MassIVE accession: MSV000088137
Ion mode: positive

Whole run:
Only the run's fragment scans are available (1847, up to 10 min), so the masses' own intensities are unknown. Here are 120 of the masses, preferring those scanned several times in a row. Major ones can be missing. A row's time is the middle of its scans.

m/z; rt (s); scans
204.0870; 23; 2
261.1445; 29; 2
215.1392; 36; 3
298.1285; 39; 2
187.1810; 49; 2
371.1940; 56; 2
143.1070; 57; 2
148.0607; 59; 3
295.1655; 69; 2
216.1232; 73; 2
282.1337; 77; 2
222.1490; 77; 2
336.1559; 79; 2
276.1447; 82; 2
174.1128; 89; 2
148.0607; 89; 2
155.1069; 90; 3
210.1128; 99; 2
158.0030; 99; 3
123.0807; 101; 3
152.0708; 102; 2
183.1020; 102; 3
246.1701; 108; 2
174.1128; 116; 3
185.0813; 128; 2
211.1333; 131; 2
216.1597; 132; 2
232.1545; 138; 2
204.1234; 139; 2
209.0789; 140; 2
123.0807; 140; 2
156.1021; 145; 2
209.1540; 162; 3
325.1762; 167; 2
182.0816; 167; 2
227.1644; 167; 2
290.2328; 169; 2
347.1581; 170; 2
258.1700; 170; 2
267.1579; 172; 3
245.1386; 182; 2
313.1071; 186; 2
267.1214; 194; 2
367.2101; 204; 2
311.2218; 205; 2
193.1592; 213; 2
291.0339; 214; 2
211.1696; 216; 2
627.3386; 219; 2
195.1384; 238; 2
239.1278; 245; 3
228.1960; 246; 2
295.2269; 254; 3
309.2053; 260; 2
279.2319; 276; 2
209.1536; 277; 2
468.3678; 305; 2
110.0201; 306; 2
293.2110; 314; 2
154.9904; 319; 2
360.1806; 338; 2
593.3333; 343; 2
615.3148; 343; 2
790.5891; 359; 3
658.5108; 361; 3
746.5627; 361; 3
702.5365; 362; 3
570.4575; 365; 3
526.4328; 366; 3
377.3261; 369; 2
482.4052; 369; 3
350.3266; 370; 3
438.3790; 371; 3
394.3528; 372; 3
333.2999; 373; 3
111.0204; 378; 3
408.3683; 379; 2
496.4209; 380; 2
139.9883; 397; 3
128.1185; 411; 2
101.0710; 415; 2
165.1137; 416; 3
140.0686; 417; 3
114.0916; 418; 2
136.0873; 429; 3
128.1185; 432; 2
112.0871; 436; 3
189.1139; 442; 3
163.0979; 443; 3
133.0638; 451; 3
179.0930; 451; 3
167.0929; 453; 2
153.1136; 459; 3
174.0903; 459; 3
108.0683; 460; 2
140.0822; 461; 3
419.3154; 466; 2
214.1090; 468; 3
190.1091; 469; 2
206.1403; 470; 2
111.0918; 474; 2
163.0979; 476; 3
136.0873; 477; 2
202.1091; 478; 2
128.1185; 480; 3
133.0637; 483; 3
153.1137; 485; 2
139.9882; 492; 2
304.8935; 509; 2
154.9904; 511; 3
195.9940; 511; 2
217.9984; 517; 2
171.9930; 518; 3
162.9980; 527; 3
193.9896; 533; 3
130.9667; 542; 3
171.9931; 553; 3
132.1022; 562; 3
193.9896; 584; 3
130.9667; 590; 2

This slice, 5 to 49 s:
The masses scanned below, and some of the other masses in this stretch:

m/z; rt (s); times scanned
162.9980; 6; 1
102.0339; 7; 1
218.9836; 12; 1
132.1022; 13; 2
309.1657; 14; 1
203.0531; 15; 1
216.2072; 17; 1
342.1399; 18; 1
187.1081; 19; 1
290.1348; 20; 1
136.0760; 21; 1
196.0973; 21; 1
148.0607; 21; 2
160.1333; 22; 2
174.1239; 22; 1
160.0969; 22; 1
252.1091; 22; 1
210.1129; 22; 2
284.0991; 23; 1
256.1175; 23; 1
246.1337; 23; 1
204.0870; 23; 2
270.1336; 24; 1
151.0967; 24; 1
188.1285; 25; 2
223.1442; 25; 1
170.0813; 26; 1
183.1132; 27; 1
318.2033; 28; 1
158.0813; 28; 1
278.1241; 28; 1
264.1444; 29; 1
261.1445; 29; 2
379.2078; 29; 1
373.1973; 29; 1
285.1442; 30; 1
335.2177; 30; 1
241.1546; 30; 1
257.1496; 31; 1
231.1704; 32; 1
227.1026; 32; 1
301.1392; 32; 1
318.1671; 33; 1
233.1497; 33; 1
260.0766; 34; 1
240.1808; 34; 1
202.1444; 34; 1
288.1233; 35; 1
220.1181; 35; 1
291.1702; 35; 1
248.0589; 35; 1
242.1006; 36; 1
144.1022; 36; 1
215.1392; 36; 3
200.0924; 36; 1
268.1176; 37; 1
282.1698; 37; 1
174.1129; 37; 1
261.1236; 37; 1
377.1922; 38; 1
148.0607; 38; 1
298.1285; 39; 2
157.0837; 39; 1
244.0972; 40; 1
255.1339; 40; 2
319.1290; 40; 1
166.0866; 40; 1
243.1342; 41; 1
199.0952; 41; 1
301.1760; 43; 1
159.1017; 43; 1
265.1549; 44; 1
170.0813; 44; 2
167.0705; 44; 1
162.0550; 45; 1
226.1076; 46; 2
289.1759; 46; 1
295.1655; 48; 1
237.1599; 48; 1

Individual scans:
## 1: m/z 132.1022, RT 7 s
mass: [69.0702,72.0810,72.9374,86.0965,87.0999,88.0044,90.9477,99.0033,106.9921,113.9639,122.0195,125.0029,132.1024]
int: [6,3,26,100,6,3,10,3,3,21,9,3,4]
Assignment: Likely formula C6H13NO2 ([M+H]+, ion C6H14NO2+).
Chance of each structure for C6H13NO2 [M+H]+: Leucine, CC(C)CC(N)C(=O)O (23%); Isoleucine, CCC(C)C(N)C(=O)O (12%); Norleucine, CCCCC(N)C(=O)O (5%); something else (60%)
Fragment ions: 69.0702 C5H9+; 86.0965 C5H12N+; 132.1024 C6H14NO2+ (precursor)

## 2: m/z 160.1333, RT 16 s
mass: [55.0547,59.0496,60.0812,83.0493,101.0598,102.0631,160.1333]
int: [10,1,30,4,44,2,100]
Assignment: The ion is C8H18NO2+.
Fragment ions: 55.0547 C4H7+; 60.0812 C3H10N+; 83.0493 C5H7O+; 101.0598 C5H9O2+; 160.1333 C8H18NO2+ (precursor)

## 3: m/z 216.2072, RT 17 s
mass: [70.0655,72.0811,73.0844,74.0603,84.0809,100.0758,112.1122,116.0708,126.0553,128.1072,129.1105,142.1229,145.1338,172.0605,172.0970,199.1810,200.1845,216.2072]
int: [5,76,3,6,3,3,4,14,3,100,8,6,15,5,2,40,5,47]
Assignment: Likely formula C11H25N3O ([M+H]+, ion C11H26N3O+). Likely class: Carboximidic acids and derivatives.
Chance of each structure for C11H25N3O [M+H]+: CCCC(=O)NCCCNCCCCN (in silico) (11%); N-[3-(4-aminobutylamino)propyl]-2-methylpropanamide, CC(C)C(=O)NCCCNCCCCN (in silico) (4%); something else (85%)
Fragment ions: 70.0655 C4H8N+; 72.0811 C4H10N+; 74.0603 C3H8NO+; 128.1072 C7H14NO+; 142.1229 C8H16NO+; 145.1338 C7H17N2O+; 199.1810 C11H23N2O+; 216.2072 C11H26N3O+ (precursor)

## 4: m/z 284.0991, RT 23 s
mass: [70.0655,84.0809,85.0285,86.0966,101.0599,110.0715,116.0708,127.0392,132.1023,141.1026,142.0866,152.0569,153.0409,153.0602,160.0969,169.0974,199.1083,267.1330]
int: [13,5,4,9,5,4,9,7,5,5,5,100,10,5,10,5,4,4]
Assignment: Likely formula C10H13N5O5 ([M+H]+, ion C10H14N5O5+).
Chance of each structure for C10H13N5O5 [M+H]+: Guanosine, Nc1nc2c(ncn2C2OC(CO)C(O)C2O)c(=O)[nH]1 (26%); Crotonoside, Nc1nc(O)nc2c1ncn2C1OC(CO)C(O)C1O (8%); Nc1c2ncn(C3OC(CO)C(O)C3O)c2nc[n+]1[O-] (3%); something else (63%)
Fragment ions: 70.0655 C4H8N+; 84.0809 C5H10N+; 101.0599 C5H9O2+; 116.0708 C5H10NO2+; 127.0392 C6H7O3+; 141.1026 C7H13N2O+; 142.0866 C7H12NO2+; 152.0569 C5H6N5O+; 153.0409 C5H5N4O2+; 160.0969 C7H14NO3+; 169.0974 C8H13N2O2+

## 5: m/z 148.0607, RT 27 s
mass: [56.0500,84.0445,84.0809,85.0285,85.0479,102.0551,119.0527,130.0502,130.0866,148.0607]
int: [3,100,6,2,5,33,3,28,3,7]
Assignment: [M+H]+, C5H9NO4, NC(CCC(=O)O)C(=O)O, glutamic acid [level 2].
Fragment ions: 56.0500 C3H6N+; 84.0445 C4H6NO+; 85.0285 C4H5O2+; 102.0551 C4H8NO2+; 130.0502 C5H8NO3+; 148.0607 C5H10NO4+ (precursor)

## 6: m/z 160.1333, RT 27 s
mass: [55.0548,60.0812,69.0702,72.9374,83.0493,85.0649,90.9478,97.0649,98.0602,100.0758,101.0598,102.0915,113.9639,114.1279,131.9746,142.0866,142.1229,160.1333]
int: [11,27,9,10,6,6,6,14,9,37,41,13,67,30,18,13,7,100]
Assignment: The ion is C8H18NO2+.
Fragment ions: 55.0548 C4H7+; 60.0812 C3H10N+; 69.0702 C5H9+; 83.0493 C5H7O+; 85.0649 C5H9O+; 97.0649 C6H9O+; 98.0602 C5H8NO+; 100.0758 C5H10NO+; 101.0598 C5H9O2+; 102.0915 C5H12NO+; 114.1279 C7H16N+; 142.1229 C8H16NO+; 160.1333 C8H18NO2+ (precursor)

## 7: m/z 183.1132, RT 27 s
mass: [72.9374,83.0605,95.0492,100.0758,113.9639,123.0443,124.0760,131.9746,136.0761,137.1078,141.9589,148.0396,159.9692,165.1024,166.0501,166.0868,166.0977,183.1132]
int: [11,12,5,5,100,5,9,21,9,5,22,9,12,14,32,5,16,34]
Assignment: Ion formula probably C9H15N2O2+. Another ion of the same compound would help confirm this. Some main peaks are unassigned, so the spectrum may be mixed.

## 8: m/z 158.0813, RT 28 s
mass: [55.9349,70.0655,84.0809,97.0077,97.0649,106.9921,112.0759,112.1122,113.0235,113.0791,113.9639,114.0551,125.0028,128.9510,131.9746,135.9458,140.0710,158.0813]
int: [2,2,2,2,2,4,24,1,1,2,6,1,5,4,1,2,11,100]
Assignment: Likely formula C7H11NO3 ([M+H]+, ion C7H12NO3+).
Fragment ions: 70.0655 C4H8N+; 84.0809 C5H10N+; 97.0649 C6H9O+; 112.0759 C6H10NO+; 113.0235 C5H5O3+; 114.0551 C5H8NO2+; 140.0710 C7H10NO2+; 158.0813 C7H12NO3+ (precursor)

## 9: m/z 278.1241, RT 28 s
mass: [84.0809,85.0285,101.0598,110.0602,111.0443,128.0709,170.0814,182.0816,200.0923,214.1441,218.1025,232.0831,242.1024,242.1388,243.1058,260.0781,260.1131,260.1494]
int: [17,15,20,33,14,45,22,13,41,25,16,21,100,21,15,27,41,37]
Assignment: Ion formula probably C11H20NO7+.
Fragment ions: 84.0809 C5H10N+; 85.0285 C4H5O2+; 101.0598 C5H9O2+; 110.0602 C6H8NO+; 111.0443 C6H7O2+; 128.0709 C6H10NO2+; 170.0814 C8H12NO3+; 182.0816 C9H12NO3+; 200.0923 C9H14NO4+; 218.1025 C9H16NO5+; 242.1024 C11H16NO5+; 260.1131 C11H18NO6+

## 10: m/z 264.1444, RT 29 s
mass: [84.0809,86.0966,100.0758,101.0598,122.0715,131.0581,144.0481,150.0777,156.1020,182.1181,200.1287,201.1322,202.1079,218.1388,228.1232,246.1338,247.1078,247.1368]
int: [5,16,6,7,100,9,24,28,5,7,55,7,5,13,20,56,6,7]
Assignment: Ion formula probably C11H22NO6+.
Fragment ions: 84.0809 C5H10N+; 86.0966 C5H12N+; 100.0758 C5H10NO+; 101.0598 C5H9O2+; 156.1020 C8H14NO2+; 182.1181 C10H16NO2+; 200.1287 C10H18NO3+; 202.1079 C9H16NO4+; 218.1388 C10H20NO4+; 228.1232 C11H18NO4+; 246.1338 C11H20NO5+

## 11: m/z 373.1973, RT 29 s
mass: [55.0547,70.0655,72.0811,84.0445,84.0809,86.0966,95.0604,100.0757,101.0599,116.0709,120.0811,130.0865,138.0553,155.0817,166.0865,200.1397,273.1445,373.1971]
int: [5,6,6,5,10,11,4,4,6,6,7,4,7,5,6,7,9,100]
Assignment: Ion formula probably C17H29N2O7+. Another ion of the same compound would help confirm this.
Fragment ions: 55.0547 C4H7+; 70.0655 C4H8N+; 72.0811 C4H10N+; 84.0445 C4H6NO+; 84.0809 C5H10N+; 86.0966 C5H12N+; 95.0604 C5H7N2+; 100.0757 C5H10NO+; 101.0599 C5H9O2+; 116.0709 C5H10NO2+; 120.0811 C8H10N+; 130.0865 C6H12NO2+; 138.0553 C7H8NO2+; 155.0817 C7H11N2O2+; 166.0865 C9H12NO2+; 273.1445 C12H21N2O5+; 373.1971 C17H29N2O7+ (precursor)

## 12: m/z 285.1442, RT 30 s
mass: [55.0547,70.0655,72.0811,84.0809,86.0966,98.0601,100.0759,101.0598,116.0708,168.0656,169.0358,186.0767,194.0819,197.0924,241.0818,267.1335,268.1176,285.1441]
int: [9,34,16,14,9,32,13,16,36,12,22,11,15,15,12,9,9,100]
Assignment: Ion formula probably C13H21N2O5+.
Fragment ions: 55.0547 C4H7+; 70.0655 C4H8N+; 72.0811 C4H10N+; 84.0809 C5H10N+; 86.0966 C5H12N+; 98.0601 C5H8NO+; 100.0759 C5H10NO+; 101.0598 C5H9O2+; 116.0708 C5H10NO2+; 168.0656 C8H10NO3+; 186.0767 C8H12NO4+; 194.0819 C10H12NO3+; 197.0924 C9H13N2O3+; 241.0818 C10H13N2O5+; 267.1335 C13H19N2O4+; 268.1176 C13H18NO5+; 285.1441 C13H21N2O5+ (precursor)

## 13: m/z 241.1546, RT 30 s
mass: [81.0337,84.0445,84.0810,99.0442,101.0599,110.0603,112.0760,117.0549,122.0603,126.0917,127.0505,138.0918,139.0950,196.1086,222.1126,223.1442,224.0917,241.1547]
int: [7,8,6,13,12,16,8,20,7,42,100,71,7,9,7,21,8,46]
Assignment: Ion formula probably C12H21N2O3+.
Fragment ions: 81.0337 C5H5O+; 84.0445 C4H6NO+; 84.0810 C5H10N+; 99.0442 C5H7O2+; 101.0599 C5H9O2+; 110.0603 C6H8NO+; 112.0760 C6H10NO+; 117.0549 C5H9O3+; 122.0603 C7H8NO+; 126.0917 C7H12NO+; 127.0505 C5H7N2O2+; 138.0918 C8H12NO+; 223.1442 C12H19N2O2+; 241.1547 C12H21N2O3+ (precursor)

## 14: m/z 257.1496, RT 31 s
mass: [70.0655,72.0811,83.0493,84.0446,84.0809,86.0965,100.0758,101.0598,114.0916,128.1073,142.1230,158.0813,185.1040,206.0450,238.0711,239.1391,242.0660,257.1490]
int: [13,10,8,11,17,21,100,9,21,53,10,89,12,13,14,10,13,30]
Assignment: Likely formula C12H20N2O4 ([M+H]+, ion C12H21N2O4+).
Fragment ions: 70.0655 C4H8N+; 72.0811 C4H10N+; 83.0493 C5H7O+; 84.0446 C4H6NO+; 84.0809 C5H10N+; 86.0965 C5H12N+; 100.0758 C5H10NO+; 101.0598 C5H9O2+; 114.0916 C6H12NO+; 128.1073 C7H14NO+; 142.1230 C8H16NO+; 158.0813 C7H12NO3+; 239.1391 C12H19N2O3+; 257.1490 C12H21N2O4+ (precursor)

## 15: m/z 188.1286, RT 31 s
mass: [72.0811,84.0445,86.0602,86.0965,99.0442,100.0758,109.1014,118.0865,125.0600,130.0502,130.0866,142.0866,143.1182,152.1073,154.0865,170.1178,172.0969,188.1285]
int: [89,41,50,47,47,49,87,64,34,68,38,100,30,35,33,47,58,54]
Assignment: Likely formula C9H17NO3 ([M+H]+, ion C9H18NO3+).
Fragment ions: 72.0811 C4H10N+; 84.0445 C4H6NO+; 86.0602 C4H8NO+; 86.0965 C5H12N+; 99.0442 C5H7O2+; 100.0758 C5H10NO+; 109.1014 C8H13+; 118.0865 C5H12NO2+; 125.0600 C7H9O2+; 130.0502 C5H8NO3+; 130.0866 C6H12NO2+; 142.0866 C7H12NO2+; 152.1073 C9H14NO+; 154.0865 C8H12NO2+; 170.1178 C9H16NO2+; 172.0969 C8H14NO3+; 188.1285 C9H18NO3+ (precursor)

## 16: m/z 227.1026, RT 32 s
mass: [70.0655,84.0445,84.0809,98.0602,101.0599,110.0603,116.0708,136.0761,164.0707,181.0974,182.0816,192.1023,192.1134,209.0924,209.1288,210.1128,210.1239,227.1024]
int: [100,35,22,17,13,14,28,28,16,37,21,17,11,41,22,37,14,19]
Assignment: Likely Cyclo(Pro-Glu), O=C(O)CCC1NC(=O)C2CCCN2C1=O or a close isomer (C10H14N2O4, [M+H]+). Likely class: Carboxylic acids and derivatives.
Fragment ions: 70.0655 C4H8N+; 84.0445 C4H6NO+; 84.0809 C5H10N+; 98.0602 C5H8NO+; 101.0599 C5H9O2+; 110.0603 C6H8NO+; 116.0708 C5H10NO2+; 136.0761 C8H10NO+; 164.0707 C9H10NO2+; 181.0974 C9H13N2O2+; 182.0816 C9H12NO3+; 209.0924 C10H13N2O3+; 227.1024 C10H15N2O4+ (precursor)

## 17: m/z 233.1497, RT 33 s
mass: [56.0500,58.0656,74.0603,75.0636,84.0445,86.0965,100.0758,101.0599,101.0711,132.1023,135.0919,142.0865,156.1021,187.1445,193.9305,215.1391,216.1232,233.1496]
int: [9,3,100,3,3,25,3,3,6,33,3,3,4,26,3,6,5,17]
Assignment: Likely formula C10H20N2O4 ([M+H]+, ion C10H21N2O4+).
Fragment ions: 56.0500 C3H6N+; 74.0603 C3H8NO+; 86.0965 C5H12N+; 101.0711 C4H9N2O+; 132.1023 C6H14NO2+; 187.1445 C9H19N2O2+; 215.1391 C10H19N2O3+; 216.1232 C10H18NO4+; 233.1496 C10H21N2O4+ (precursor)

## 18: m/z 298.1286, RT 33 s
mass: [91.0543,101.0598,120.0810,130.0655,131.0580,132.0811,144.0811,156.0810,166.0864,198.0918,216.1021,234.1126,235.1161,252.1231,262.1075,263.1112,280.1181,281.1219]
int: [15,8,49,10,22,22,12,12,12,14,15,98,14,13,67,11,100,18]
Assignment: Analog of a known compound (O=CC(NC(Cc1ccccc1)C(=O)O)C(O)C(O)C(O)CO); mass difference -30.0106, -CH2O. 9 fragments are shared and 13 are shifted. That gives C14H19NO6 ([M+H]+). Treat the relationship as a lead only.
Fragment ions: 91.0543 C7H7+; 120.0810 C8H10N+; 130.0655 C9H8N+; 132.0811 C9H10N+; 144.0811 C10H10N+; 156.0810 C11H10N+; 166.0864 C9H12NO2+; 198.0918 C13H12NO+; 216.1021 C13H14NO2+; 234.1126 C13H16NO3+; 252.1231 C13H18NO4+; 262.1075 C14H16NO4+; 280.1181 C14H18NO5+

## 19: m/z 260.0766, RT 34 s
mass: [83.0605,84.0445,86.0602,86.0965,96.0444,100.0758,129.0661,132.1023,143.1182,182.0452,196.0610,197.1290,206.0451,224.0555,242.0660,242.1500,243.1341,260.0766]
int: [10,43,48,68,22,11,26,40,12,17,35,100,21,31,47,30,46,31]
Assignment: Losses from the precursor: H2O to 242.0660, 2 H2O to 224.0555, CH2O2 + H2O to 196.0610, C6H8O6 to 84.0445. Low-mass fragments fit 129.0661 C5H9N2O2+, 100.0758 C5H10NO+, 96.0444 C5H6NO+, 86.0965 C5H12N+, 86.0602 C4H8NO+, 84.0445 C4H6NO+, 83.0605 C4H7N2+. Commonly read as 86.0965 (leucine or isoleucine immonium), 84.0445 (glutamate or glutamine fragment), though other structures fit. Formula: undetermined. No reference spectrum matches.

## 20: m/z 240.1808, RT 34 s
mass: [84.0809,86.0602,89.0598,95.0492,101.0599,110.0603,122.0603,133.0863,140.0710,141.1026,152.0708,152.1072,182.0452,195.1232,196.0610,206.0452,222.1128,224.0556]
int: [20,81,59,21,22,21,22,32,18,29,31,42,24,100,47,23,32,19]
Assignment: The ion is C10H26NO5+. This scan alone may not settle the call.
Fragment ions: 89.0598 C4H9O2+; 95.0492 C6H7O+; 101.0599 C5H9O2+; 152.1072 C9H14NO+; 195.1232 C8H19O5+

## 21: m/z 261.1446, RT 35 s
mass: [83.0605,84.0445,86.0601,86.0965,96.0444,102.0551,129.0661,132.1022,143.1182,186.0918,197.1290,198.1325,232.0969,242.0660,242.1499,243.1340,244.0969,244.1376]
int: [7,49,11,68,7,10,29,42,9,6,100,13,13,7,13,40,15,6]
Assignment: Likely formula C11H20N2O5 ([M+H]+, ion C11H21N2O5+).
Chance of each structure for C11H20N2O5 [M+H]+: glutamylisoleucine, CCC(C)C(NC(=O)C(N)CCC(=O)O)C(=O)O (43%); Glu-Leu, CC(C)CC(NC(=O)C(N)CCC(=O)O)C(=O)O (3%); gamma-Glu-Ile, CCC(C)C(NC(=O)CCC(N)C(=O)O)C(=O)O (3%); something else (51%)
Fragment ions: 83.0605 C4H7N2+; 84.0445 C4H6NO+; 86.0601 C4H8NO+; 86.0965 C5H12N+; 96.0444 C5H6NO+; 102.0551 C4H8NO2+; 129.0661 C5H9N2O2+; 132.1022 C6H14NO2+; 143.1182 C7H15N2O+; 197.1290 C10H17N2O2+; 243.1340 C11H19N2O4+

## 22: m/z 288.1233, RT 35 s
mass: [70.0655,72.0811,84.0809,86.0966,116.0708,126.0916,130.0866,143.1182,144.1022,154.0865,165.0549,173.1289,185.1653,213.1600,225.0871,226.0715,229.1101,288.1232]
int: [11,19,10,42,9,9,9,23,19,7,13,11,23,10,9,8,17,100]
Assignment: Likely formula C16H17NO4 ([M+H]+, ion C16H18NO4+). This scan alone may not settle the call.
Chance of each structure for C16H17NO4 [M+H]+: Noroxymorphone, O=C1CCC2(O)C3Cc4ccc(O)c5c4C2(CCN3)C1O5 (42%); Hamayne, OC1C=CC23c4cc5c(cc4CN(CC2O)C3C1)OCO5 (4%); something else (54%)
Fragment ions: 70.0655 C4H8N+; 72.0811 C4H10N+; 84.0809 C5H10N+; 86.0966 C5H12N+; 116.0708 C5H10NO2+; 126.0916 C7H12NO+; 130.0866 C6H12NO2+; 154.0865 C8H12NO2+; 165.0549 C9H9O3+; 229.1101 C14H15NO2+•; 288.1232 C16H18NO4+ (precursor)

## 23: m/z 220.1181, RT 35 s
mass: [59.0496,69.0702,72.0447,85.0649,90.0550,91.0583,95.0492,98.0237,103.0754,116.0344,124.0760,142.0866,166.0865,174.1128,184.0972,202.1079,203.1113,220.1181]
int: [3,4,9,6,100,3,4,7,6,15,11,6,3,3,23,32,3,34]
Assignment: [M+H]+ of pantothenic acid (C9H17NO5); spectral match. CC(C)(CO)C(O)C(=O)NCCC(=O)O.
Fragment ions: 59.0496 C3H7O+; 69.0702 C5H9+; 72.0447 C3H6NO+; 85.0649 C5H9O+; 90.0550 C3H8NO2+; 95.0492 C6H7O+; 98.0237 C4H4NO2+; 103.0754 C5H11O2+ (piece *C(O)C(C)(C)CO); 116.0344 C4H6NO3+ (piece *C(=O)NCCC(=O)O); 124.0760 C7H10NO+; 142.0866 C7H12NO2+; 166.0865 C9H12NO2+; 174.1128 C8H16NO3+; 184.0972 C9H14NO3+; 202.1079 C9H16NO4+; 220.1181 C9H18NO5+ (precursor)

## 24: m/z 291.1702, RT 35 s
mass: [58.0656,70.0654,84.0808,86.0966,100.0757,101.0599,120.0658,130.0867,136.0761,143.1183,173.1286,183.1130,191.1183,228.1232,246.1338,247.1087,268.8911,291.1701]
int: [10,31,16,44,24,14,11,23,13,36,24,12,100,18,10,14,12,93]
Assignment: The ion is C16H23N2O3+.
Fragment ions: 58.0656 C3H8N+; 70.0654 C4H8N+; 84.0808 C5H10N+; 86.0966 C5H12N+; 100.0757 C5H10NO+; 101.0599 C5H9O2+; 120.0658 C4H10NO3+; 130.0867 C6H12NO2+; 136.0761 C8H10NO+; 143.1183 C7H15N2O+; 173.1286 C8H17N2O2+; 183.1130 C9H15N2O2+; 191.1183 C11H15N2O+; 247.1087 C13H15N2O3+; 291.1701 C16H23N2O3+ (precursor)

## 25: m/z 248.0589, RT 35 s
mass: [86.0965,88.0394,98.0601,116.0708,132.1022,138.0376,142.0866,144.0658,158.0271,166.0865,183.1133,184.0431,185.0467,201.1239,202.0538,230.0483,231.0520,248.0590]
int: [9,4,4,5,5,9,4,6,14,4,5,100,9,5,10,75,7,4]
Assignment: Likely formula C9H13NO5S ([M+H]+, ion C9H14NO5S+).
Chance of each structure for C9H13NO5S [M+H]+: CSCCC(NC(=O)C=CC(=O)O)C(=O)O (33%); C=C(C(=O)O)C(=O)NC(CCSC)C(=O)O (in silico) (4%); something else (63%)
Fragment ions: 86.0965 C5H12N+; 98.0601 C5H8NO+; 116.0708 C5H10NO2+; 132.1022 C6H14NO2+; 138.0376 C7H8NS+; 144.0658 C6H10NO3+; 158.0271 C6H8NO2S+; 184.0431 C8H10NO2S+; 202.0538 C8H12NO3S+; 230.0483 C9H12NO4S+; 248.0590 C9H14NO5S+ (precursor)

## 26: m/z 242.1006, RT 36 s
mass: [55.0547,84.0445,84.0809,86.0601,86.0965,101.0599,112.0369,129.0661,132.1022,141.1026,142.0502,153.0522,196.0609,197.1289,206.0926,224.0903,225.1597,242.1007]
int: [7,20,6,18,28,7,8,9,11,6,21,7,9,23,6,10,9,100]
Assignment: Appears at about the same time as scan 23, and the two masses fit one molecule, C9H17NO5, as [M+H]+ there and [M+Na]+ here. That would make the ion C9H17NNaO5+.
Chance of each structure for C9H17NO5 [M+Na]+: pantothenic acid, CC(C)(CO)C(O)C(=O)NCCC(=O)O (28%); something else (72%)
Fragment ions: 55.0547 C4H7+; 84.0445 C4H6NO+; 84.0809 C5H10N+; 86.0601 C4H8NO+; 86.0965 C5H12N+; 101.0599 C5H9O2+; 112.0369 C3H7NNaO2+; 132.1022 C6H14NO2+; 142.0502 C6H8NO3+; 153.0522 C6H10NaO3+; 224.0903 C9H15NNaO4+; 242.1007 C9H17NNaO5+ (precursor)

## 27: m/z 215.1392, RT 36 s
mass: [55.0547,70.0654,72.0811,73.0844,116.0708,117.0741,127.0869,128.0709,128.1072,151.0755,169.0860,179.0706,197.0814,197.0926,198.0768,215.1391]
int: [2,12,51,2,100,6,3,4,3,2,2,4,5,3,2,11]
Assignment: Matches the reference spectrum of Valylproline. Formula C10H18N2O3, ion [M+H]+, structure CC(C)C(N)C(=O)N1CCCC1C(=O)O.
Fragment ions: 55.0547 C4H7+; 70.0654 C4H8N+ pyrrolinium (proline/pyrrolidine immonium); 72.0811 C4H10N+ valine immonium; 116.0708 C5H10NO2+ (piece *N1CCCC1C(=O)O); 215.1391 C10H19N2O3+ (precursor)

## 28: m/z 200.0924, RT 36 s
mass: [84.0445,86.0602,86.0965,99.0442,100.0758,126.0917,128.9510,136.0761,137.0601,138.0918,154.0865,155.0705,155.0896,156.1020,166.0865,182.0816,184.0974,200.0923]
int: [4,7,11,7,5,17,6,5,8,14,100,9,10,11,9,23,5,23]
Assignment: Ion formula probably C9H14NO4+.
Fragment ions: 84.0445 C4H6NO+; 86.0602 C4H8NO+; 86.0965 C5H12N+; 99.0442 C5H7O2+; 100.0758 C5H10NO+; 126.0917 C7H12NO+; 136.0761 C8H10NO+; 137.0601 C8H9O2+; 138.0918 C8H12NO+; 154.0865 C8H12NO2+; 155.0705 C8H11O3+; 156.1020 C8H14NO2+; 182.0816 C9H12NO3+; 200.0923 C9H14NO4+ (precursor)

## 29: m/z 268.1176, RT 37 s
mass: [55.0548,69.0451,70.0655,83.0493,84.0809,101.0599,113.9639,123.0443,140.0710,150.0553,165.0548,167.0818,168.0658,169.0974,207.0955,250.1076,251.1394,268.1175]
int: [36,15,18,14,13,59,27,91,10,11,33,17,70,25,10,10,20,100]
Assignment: Ion formula probably C13H18NO5+. This scan alone may not settle the call.
Fragment ions: 55.0548 C4H7+; 70.0655 C4H8N+; 83.0493 C5H7O+; 84.0809 C5H10N+; 101.0599 C5H9O2+; 123.0443 C7H7O2+; 140.0710 C7H10NO2+; 150.0553 C8H8NO2+; 165.0548 C9H9O3+; 168.0658 C8H10NO3+; 250.1076 C13H16NO4+; 268.1175 C13H18NO5+ (precursor)

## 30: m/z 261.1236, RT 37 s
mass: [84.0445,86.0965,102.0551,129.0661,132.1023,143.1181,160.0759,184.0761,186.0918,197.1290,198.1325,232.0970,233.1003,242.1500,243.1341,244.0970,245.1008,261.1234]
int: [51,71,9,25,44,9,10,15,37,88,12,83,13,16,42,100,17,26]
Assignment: The ion is C14H17N2O3+.
Fragment ions: 84.0445 C4H6NO+; 86.0965 C5H12N+; 102.0551 C4H8NO2+; 129.0661 C5H9N2O2+; 160.0759 C10H10NO+; 184.0761 C12H10NO+; 186.0918 C12H12NO+; 232.0970 C13H14NO3+; 244.0970 C14H14NO3+; 261.1234 C14H17N2O3+ (precursor)

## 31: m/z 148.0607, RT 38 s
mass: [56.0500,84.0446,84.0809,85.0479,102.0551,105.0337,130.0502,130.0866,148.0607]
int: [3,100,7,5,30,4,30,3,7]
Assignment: [M+H]+ of glutamic acid (C5H9NO4); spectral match. NC(CCC(=O)O)C(=O)O.
Fragment ions: 56.0500 C3H6N+; 84.0446 C4H6NO+; 102.0551 C4H8NO2+; 130.0502 C5H8NO3+; 148.0607 C5H10NO4+ (precursor)

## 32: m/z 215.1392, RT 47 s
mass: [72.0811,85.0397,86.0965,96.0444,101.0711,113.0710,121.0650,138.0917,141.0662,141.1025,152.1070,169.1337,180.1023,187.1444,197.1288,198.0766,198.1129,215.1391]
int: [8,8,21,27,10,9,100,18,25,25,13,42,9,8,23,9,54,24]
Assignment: Likely formula C10H18N2O3 ([M+H]+, ion C10H19N2O3+).
Fragment ions: 72.0811 C4H10N+; 85.0397 C3H5N2O+; 86.0965 C5H12N+; 96.0444 C5H6NO+; 101.0711 C4H9N2O+; 113.0710 C5H9N2O+; 121.0650 C8H9O+; 138.0917 C8H12NO+; 141.0662 C6H9N2O2+; 141.1025 C7H13N2O+; 152.1070 C9H14NO+; 169.1337 C9H17N2O+; 180.1023 C10H14NO2+; 187.1444 C9H19N2O2+; 197.1288 C10H17N2O2+; 198.1129 C10H16NO3+; 215.1391 C10H19N2O3+ (precursor)

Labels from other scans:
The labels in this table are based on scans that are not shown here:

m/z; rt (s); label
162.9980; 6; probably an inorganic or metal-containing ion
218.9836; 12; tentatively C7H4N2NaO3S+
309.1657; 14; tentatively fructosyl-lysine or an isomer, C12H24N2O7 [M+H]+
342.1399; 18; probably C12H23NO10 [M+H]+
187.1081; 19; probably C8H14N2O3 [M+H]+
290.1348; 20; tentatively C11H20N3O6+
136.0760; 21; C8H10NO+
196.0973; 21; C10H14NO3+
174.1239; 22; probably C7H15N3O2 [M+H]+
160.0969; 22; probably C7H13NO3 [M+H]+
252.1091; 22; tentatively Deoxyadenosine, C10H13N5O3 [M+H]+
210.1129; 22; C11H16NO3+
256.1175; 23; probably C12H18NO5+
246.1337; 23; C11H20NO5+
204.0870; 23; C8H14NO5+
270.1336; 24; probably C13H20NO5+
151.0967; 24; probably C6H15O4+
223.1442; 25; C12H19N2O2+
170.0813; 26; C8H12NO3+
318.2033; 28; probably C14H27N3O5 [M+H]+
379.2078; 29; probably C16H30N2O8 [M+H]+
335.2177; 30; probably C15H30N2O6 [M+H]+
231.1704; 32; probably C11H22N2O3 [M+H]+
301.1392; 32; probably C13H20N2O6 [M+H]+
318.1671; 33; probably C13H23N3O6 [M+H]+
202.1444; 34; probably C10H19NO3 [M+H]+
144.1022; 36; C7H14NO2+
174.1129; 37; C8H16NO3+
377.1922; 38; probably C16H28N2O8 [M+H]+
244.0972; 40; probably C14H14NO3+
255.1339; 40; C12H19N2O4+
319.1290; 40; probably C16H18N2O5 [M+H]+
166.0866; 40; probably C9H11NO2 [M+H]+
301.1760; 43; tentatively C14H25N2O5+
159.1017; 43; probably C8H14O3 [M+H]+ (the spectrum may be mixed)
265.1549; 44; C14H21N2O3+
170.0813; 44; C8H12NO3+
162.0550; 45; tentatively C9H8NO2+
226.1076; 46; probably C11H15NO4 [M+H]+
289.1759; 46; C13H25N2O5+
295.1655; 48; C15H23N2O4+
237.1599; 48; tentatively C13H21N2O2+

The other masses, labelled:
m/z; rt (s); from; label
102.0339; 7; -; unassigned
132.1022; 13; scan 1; probably C6H13NO2 [M+H]+
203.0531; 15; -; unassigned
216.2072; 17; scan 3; probably C11H25N3O [M+H]+
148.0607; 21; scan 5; putatively glutamic acid, C5H9NO4 [M+H]+
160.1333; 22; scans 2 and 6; C8H18NO2+
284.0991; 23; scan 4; probably C10H13N5O5 [M+H]+
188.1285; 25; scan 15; probably C9H17NO3 [M+H]+
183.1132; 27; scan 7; tentatively C9H15N2O2+ (the spectrum may be mixed)
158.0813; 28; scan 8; probably C7H11NO3 [M+H]+
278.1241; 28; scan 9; tentatively C11H20NO7+
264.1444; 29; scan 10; tentatively C11H22NO6+
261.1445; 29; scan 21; probably C11H20N2O5 [M+H]+
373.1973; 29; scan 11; tentatively C17H29N2O7+
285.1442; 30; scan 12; tentatively C13H21N2O5+
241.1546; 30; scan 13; tentatively C12H21N2O3+
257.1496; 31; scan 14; probably C12H20N2O4 [M+H]+
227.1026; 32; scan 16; likely Cyclo(Pro-Glu) or an isomer, C10H14N2O4 [M+H]+
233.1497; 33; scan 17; probably C10H20N2O4 [M+H]+
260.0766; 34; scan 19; unassigned
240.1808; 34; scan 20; probably C10H26NO5+
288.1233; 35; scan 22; probably C16H17NO4 [M+H]+
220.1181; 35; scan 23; putatively pantothenic acid, C9H17NO5 [M+H]+
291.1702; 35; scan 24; C16H23N2O3+
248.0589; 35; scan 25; probably C9H13NO5S [M+H]+
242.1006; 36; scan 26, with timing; probably [M+Na]+ of the molecule that gives 220.1181 (putatively pantothenic acid)
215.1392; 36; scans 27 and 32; putatively Valylproline, C10H18N2O3 [M+H]+
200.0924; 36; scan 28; tentatively C9H14NO4+
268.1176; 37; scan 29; tentatively C13H18NO5+
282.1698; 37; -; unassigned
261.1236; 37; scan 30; C14H17N2O3+
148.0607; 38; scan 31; putatively glutamic acid, C5H9NO4 [M+H]+
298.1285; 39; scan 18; probably C14H19NO6 [M+H]+
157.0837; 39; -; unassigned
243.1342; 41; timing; probably [M+NH4]+ of the molecule that gives 226.1076 (C11H15NO4)
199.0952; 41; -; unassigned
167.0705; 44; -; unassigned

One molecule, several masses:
- At 35 s, 2 masses probably come from one molecule, putatively pantothenic acid (C9H17NO5): 220.1181 [M+H]+ and 242.1006 [M+Na]+.
- At 46 s, 2 masses probably come from one molecule, C11H15NO4: 226.1076 [M+H]+ and 243.1342 [M+NH4]+.